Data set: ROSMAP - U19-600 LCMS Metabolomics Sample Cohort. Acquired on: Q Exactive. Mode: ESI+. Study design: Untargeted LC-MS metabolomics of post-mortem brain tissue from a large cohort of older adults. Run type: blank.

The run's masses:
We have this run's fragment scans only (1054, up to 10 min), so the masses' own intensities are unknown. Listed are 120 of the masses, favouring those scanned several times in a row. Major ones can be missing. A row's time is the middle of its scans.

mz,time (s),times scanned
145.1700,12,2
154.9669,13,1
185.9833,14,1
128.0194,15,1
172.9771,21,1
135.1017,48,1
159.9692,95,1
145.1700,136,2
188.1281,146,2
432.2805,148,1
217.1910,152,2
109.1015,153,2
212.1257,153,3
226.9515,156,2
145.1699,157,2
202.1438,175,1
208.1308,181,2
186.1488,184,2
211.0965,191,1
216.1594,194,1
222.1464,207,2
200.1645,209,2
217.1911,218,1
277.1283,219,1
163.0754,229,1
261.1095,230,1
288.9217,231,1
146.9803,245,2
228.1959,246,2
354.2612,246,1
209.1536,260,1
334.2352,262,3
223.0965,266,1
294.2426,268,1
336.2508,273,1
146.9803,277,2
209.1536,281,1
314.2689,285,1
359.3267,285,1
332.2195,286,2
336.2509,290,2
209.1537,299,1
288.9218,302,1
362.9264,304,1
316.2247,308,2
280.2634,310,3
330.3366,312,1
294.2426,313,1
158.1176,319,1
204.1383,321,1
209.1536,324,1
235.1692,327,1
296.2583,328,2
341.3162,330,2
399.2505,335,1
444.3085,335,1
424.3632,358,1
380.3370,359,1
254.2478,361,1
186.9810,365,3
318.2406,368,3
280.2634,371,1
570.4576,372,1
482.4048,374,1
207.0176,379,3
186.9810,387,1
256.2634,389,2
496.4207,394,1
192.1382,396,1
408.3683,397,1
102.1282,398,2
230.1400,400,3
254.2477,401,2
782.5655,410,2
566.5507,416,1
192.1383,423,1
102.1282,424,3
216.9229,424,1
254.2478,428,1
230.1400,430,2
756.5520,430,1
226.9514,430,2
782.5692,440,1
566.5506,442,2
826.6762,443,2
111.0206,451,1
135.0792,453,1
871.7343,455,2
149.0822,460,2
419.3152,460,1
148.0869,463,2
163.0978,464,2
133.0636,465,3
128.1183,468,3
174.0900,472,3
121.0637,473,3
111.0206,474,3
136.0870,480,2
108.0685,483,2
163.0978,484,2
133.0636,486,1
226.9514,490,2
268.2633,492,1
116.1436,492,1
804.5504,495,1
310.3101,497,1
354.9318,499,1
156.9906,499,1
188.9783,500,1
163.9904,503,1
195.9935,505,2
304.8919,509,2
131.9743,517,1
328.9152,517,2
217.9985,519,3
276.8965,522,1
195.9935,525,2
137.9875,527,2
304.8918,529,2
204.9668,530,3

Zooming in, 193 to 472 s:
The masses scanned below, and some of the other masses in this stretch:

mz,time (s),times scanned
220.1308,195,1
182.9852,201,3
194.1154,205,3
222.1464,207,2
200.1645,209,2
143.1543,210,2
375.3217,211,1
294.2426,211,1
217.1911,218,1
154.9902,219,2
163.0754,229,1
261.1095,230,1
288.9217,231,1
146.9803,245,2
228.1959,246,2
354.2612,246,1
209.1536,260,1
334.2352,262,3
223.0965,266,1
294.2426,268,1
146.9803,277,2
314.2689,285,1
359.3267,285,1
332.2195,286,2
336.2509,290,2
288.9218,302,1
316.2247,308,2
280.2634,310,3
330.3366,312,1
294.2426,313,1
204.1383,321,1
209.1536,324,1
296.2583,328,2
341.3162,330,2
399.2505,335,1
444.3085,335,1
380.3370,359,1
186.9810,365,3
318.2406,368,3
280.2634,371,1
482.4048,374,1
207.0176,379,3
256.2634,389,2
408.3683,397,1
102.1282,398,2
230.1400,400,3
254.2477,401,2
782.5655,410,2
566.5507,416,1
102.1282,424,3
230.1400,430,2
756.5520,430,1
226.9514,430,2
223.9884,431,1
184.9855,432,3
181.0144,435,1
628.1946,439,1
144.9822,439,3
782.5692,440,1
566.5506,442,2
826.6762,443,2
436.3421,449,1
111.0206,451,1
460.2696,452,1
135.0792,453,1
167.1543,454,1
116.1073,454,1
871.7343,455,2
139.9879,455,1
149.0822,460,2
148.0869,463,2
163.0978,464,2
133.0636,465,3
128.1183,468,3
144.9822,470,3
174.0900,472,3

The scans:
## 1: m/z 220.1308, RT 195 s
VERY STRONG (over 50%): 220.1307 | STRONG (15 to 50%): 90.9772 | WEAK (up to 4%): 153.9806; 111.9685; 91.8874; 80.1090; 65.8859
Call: Reads as inorganic or metal-containing ion. (p = 0.80)

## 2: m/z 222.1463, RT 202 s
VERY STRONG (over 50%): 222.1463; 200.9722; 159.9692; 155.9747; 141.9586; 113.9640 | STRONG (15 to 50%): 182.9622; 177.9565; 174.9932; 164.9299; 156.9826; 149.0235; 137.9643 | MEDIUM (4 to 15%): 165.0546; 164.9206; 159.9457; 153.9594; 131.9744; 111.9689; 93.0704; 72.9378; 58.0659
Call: The ion is C11H21NNaO2+. Another ion of the same compound would help confirm this. Much of the strong signal is not assigned to this ion.

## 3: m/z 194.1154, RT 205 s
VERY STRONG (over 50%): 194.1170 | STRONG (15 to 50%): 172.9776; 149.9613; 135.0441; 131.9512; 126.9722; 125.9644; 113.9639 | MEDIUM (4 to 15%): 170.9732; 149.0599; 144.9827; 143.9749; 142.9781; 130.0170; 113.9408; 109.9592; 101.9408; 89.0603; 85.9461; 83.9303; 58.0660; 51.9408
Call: Reads as inorganic or metal-containing ion. A better scan would help confirm this. (p = 0.78)

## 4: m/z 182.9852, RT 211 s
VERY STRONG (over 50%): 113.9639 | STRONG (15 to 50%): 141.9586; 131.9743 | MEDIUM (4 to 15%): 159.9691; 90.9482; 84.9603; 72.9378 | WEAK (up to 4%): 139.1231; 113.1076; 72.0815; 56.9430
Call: Reads as inorganic or metal-containing ion. (p = 0.80)

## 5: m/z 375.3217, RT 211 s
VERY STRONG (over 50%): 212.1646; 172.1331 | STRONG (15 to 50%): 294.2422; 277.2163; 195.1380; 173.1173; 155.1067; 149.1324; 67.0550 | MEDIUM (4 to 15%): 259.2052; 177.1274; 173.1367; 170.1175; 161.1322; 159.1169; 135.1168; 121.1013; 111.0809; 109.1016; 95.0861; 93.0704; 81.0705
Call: Candidate ion formulas, none certain: C20H43N2O4+, score 0.40. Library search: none.

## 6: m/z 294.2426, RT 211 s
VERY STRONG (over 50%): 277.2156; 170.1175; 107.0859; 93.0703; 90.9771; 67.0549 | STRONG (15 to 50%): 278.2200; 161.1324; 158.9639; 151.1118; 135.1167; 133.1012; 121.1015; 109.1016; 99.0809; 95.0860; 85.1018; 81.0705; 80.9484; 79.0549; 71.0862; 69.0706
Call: Tentative composition C18H32NO2+. (p = 0.85).
Assigned peaks: 170.1175 C9H16NO2+; 161.1324 C12H17+; 151.1118 C10H15O+; 135.1167 C10H15+; 133.1012 C10H13+; 121.1015 C9H13+; 109.1016 C8H13+; 107.0859 C8H11+; 99.0809 C6H11O+; 95.0860 C7H11+; 93.0703 C7H9+; 85.1018 C6H13+; 81.0705 C6H9+; 79.0549 C6H7+; 71.0862 C5H11+; 69.0706 C5H9+; 67.0549 C5H7+

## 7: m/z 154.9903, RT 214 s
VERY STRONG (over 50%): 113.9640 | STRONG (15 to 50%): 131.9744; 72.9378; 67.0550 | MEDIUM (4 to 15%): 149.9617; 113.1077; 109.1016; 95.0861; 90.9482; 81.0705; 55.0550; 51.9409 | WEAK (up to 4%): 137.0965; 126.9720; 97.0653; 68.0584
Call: Reads as iron adduct ion (FeC4H7N2O+). (p = 0.94)

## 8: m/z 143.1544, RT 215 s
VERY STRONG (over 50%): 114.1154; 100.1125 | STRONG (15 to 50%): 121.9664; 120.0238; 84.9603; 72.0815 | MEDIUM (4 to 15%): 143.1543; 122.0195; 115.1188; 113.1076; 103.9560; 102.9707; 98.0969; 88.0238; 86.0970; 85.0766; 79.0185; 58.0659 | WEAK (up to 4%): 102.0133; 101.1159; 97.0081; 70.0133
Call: Likely formula C8H18N2 ([M+H]+, ion C8H19N2+). (p = 0.74).
Assigned peaks: 143.1543 C8H19N2+ precursor; 113.1076 C6H13N2+; 100.1125 C6H14N+; 98.0969 C6H12N+; 86.0970 C5H12N+; 85.0766 C4H9N2+; 72.0815 C4H10N+; 58.0659 C3H8N+

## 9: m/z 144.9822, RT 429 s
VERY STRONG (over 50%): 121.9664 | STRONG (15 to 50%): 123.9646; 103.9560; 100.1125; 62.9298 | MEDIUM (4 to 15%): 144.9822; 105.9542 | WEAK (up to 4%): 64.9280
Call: Reads as inorganic or metal-containing ion. (p = 0.80)

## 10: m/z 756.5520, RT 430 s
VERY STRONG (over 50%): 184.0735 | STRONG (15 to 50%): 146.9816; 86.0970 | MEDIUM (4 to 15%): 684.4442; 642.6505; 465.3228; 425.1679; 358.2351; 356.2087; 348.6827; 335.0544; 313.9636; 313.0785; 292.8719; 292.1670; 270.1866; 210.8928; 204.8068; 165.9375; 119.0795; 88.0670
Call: Likely the lipid PC 34:3 (C42H78NO8P, [M+H]+). (p = 0.77).
Assigned peaks: 358.2351 C15H37NO6P+; 292.1670 C13H27NO4P+; 270.1866 C18H24NO+; 184.0735 C5H15NO4P+; 86.0970 C5H12N+

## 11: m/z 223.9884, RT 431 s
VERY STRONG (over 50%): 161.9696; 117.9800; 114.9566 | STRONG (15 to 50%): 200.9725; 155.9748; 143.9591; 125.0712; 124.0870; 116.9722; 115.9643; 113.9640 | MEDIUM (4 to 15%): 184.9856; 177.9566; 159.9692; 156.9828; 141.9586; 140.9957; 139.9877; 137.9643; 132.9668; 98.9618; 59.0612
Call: Reads as inorganic or metal-containing ion. (p = 0.80)

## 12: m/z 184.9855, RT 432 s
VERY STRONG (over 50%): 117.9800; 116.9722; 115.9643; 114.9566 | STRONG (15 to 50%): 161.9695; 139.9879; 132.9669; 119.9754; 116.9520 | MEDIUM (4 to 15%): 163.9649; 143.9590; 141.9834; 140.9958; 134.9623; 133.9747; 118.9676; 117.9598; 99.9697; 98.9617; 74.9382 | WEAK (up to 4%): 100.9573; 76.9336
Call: Reads as inorganic or metal-containing ion. A better scan would help confirm this. (p = 0.78)

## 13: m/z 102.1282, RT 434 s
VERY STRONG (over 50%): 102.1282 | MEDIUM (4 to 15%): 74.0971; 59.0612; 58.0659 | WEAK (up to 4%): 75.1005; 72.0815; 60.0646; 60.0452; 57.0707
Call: Likely Triethylamine, CCN(CC)CC (C6H15N, [M+H]+). (p = 0.80). Likely class: Organonitrogen compounds.
Chance of each structure for C6H15N [M+H]+: Triethylamine, CCN(CC)CC, p=0.80; not listed, p=0.20
Assigned peaks: 102.1282 C6H16N+ precursor; 74.0971 C4H12N+; 72.0815 C4H10N+; 58.0659 C3H8N+; 57.0707 C4H9+

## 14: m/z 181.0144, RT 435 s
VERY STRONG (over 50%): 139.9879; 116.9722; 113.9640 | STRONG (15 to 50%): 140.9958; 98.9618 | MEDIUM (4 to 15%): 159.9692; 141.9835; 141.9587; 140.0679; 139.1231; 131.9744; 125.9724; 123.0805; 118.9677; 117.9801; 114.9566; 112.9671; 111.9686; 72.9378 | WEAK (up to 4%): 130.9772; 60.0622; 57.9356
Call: Reads as inorganic or metal-containing ion. (p = 0.80)

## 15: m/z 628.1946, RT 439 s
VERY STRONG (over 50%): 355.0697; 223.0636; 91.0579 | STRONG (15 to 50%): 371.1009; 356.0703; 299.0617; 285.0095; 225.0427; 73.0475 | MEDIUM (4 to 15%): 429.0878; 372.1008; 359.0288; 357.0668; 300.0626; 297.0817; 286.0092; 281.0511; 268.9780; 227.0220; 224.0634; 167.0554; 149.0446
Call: Reads as siloxane background ion. (p = 0.95)

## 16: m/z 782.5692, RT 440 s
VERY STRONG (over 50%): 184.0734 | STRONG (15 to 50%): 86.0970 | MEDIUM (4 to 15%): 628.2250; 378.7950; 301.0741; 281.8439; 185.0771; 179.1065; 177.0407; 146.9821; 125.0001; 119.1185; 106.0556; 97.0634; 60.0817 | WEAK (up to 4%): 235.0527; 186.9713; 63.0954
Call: Tentative composition C42H82NNaO8P+. (p = 0.82). Likely class: Glycerophospholipids. A better scan would help confirm this.
Assigned peaks: 179.1065 C11H15O2+; 146.9821 C2H5NaO4P+; 97.0634 C4H10NaO+; 86.0970 C5H12N+; 60.0817 C3H10N+

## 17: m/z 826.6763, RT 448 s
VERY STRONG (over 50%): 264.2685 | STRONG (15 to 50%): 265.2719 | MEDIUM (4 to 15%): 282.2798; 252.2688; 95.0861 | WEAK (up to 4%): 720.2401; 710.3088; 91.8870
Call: Likely formula C48H91NO9 ([M+H]+, ion C48H92NO9+). A better scan would help confirm this. (p = 0.91).
Assigned peaks: 282.2798 C18H36NO+; 264.2685 C18H34N+; 252.2688 C17H34N+; 95.0861 C7H11+

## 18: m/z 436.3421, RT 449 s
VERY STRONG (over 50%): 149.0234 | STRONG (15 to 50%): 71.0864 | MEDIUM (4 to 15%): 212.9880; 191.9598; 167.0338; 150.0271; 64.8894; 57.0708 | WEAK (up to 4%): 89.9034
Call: Likely formula C26H42O4 ([M+NH4]+, ion C26H46NO4+). (p = 0.91).
Chance of each structure for C26H42O4 [M+NH4]+: Dinonyl phthalate, CCCCCCCCCOC(=O)c1ccccc1C(=O)OCCCCCCCCC, p=0.11; Octyl decyl phthalate, CCCCCCCCCCOC(=O)c1ccccc1C(=O)OCCCCCCCC, p=0.05; 1-O-heptyl 2-O-undecyl benzene-1,2-dicarboxylate, CCCCCCCCCCCOC(=O)c1ccccc1C(=O)OCCCCCCC, p=0.04; bis(2-ethylheptyl) benzene-1,2-dicarboxylate, CCCCCC(CC)COC(=O)c1ccccc1C(=O)OCC(CC)CCCCC, p=0.03; not listed, p=0.77
Assigned peaks: 167.0338 C8H7O4+; 149.0234 C8H5O3+; 71.0864 C5H11+; 57.0708 C4H9+

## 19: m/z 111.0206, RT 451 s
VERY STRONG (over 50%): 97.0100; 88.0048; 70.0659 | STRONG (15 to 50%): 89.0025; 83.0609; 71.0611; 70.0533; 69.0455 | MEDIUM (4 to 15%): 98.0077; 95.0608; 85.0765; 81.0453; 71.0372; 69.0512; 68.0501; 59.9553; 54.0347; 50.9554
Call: Formula: undetermined. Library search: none.

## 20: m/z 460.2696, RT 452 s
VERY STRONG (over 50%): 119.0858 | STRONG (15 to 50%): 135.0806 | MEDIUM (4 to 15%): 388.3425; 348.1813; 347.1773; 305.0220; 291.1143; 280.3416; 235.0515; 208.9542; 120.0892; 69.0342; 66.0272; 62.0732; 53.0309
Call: Tentative composition C26H38NO6+. A better scan would help confirm this. (p = 0.70).
Assigned peaks: 348.1813 C19H26NO5+; 135.0806 C9H11O+; 119.0858 C9H11+; 69.0342 C4H5O+

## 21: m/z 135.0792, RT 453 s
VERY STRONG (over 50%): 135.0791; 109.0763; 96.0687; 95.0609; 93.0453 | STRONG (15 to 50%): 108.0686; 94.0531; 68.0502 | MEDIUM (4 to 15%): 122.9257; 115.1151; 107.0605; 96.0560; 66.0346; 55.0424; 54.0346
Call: Neutral losses: HCN to 108.0686. Formula: undetermined. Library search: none.

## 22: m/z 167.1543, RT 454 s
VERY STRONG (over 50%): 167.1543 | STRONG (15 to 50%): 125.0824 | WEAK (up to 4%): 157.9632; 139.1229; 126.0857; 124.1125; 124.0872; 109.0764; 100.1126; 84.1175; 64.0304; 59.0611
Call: Formula: undetermined. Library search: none.

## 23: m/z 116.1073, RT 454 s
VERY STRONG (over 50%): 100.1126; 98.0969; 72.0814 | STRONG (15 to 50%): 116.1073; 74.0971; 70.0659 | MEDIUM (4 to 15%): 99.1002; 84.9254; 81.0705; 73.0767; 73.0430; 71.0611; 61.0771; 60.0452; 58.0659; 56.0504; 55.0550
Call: The ion is C6H14NO+. (p = 1.00). Likely class: Organooxygen compounds.
Assigned peaks: 116.1073 C6H14NO+ precursor; 98.0969 C6H12N+; 81.0705 C6H9+; 74.0971 C4H12N+; 72.0814 C4H10N+; 70.0659 C4H8N+; 60.0452 C2H6NO+; 58.0659 C3H8N+; 56.0504 C3H6N+; 55.0550 C4H7+

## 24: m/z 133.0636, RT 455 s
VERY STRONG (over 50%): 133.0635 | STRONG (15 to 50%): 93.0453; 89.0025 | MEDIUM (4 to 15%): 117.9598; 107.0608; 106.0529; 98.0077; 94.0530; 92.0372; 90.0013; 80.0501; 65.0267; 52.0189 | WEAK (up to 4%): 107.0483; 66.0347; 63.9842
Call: Neutral losses: HCN to 106.0529. Formula: undetermined. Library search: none.

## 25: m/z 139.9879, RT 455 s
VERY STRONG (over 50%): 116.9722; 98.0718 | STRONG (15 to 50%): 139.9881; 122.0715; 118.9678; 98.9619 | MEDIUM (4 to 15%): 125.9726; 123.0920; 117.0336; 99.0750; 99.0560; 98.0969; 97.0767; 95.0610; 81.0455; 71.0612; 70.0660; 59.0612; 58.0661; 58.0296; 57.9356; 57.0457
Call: Reads as inorganic or metal-containing ion. A better scan would help confirm this. (p = 0.78)

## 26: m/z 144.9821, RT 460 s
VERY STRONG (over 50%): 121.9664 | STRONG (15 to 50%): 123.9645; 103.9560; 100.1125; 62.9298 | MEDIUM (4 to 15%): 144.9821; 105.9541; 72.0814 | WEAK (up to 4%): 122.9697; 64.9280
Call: Reads as inorganic or metal-containing ion. (p = 0.80)

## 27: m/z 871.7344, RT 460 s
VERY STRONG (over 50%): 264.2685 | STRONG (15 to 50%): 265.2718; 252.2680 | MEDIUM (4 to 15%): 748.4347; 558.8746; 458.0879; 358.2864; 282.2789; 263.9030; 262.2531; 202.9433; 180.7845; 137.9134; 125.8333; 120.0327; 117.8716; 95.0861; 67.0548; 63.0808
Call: Tentatively the lipid HexCer 44:2;O3 (C50H95NO9, [M+NH4]+). A better scan would help confirm this. (p = 0.69).
Assigned peaks: 282.2789 C18H36NO+; 264.2685 C18H34N+; 262.2531 C18H32N+; 95.0861 C7H11+; 67.0548 C5H7+

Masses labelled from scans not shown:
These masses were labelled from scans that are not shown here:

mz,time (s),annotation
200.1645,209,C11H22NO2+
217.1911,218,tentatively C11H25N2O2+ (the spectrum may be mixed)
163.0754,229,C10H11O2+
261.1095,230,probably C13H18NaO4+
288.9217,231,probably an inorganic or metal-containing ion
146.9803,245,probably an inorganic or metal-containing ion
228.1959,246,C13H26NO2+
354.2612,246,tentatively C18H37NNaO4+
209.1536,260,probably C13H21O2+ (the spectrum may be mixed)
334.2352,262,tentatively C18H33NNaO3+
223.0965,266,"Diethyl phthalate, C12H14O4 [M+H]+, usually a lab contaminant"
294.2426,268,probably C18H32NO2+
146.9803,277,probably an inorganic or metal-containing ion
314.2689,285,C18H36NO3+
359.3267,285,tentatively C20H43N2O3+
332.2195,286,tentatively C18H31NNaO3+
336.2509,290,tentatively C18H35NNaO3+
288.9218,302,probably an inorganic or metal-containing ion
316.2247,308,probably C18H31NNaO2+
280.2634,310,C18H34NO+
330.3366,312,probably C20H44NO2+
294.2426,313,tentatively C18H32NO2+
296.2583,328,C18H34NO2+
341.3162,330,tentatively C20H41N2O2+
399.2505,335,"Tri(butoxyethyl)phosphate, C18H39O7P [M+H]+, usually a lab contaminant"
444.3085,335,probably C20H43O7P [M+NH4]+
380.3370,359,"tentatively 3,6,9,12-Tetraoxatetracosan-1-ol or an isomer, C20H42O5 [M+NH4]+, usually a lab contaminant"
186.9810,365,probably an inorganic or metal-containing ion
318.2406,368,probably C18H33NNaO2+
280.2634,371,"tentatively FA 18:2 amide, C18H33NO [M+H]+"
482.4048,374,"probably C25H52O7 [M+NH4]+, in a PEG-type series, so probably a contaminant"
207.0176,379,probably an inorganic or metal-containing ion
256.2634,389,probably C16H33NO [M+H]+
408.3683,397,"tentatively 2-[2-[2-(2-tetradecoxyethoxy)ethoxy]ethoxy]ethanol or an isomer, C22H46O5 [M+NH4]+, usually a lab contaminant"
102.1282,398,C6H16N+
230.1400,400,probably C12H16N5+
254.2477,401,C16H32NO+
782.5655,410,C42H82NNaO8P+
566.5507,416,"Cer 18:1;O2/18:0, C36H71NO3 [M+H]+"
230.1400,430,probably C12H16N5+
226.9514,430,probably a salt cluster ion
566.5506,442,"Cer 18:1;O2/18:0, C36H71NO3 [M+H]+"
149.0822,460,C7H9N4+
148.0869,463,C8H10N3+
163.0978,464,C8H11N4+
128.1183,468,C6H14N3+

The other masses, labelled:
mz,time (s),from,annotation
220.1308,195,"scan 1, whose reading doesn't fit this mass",not assigned
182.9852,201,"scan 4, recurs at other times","probably an inorganic or metal-containing ion (perhaps background, or a peak's tail)"
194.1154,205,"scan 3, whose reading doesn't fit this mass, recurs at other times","not assigned (perhaps background, or a peak's tail)"
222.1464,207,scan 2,probably C11H21NNaO2+ (the spectrum may be mixed)
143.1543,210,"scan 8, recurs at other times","probably C8H18N2 [M+H]+ (perhaps background, or a peak's tail)"
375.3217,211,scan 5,not assigned
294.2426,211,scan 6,tentatively C18H32NO2+
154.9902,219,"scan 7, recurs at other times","probably an iron adduct ion (perhaps background, or a peak's tail)"
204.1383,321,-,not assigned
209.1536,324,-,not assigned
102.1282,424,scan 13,"likely Triethylamine, C6H15N [M+H]+, usually a lab contaminant"
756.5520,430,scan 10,"likely PC 34:3, C42H78NO8P [M+H]+"
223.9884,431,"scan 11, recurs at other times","probably an inorganic or metal-containing ion (perhaps background, or a peak's tail)"
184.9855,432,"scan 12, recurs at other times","probably an inorganic or metal-containing ion (perhaps background, or a peak's tail)"
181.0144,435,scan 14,probably an inorganic or metal-containing ion
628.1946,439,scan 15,probably a siloxane background ion
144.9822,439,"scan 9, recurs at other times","probably an inorganic or metal-containing ion (perhaps background, or a peak's tail)"
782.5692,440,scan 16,tentatively C42H82NNaO8P+
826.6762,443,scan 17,probably C48H91NO9 [M+H]+
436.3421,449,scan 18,probably C26H42O4 [M+NH4]+
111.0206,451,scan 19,not assigned
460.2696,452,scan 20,tentatively C26H38NO6+
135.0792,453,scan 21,not assigned
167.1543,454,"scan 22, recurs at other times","not assigned (perhaps background, or a peak's tail)"
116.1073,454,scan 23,C6H14NO+
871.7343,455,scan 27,"tentatively HexCer 44:2;O3, C50H95NO9 [M+NH4]+"
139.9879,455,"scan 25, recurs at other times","probably an inorganic or metal-containing ion (perhaps background, or a peak's tail)"
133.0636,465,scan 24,not assigned
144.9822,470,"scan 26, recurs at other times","probably an inorganic or metal-containing ion (perhaps background, or a peak's tail)"
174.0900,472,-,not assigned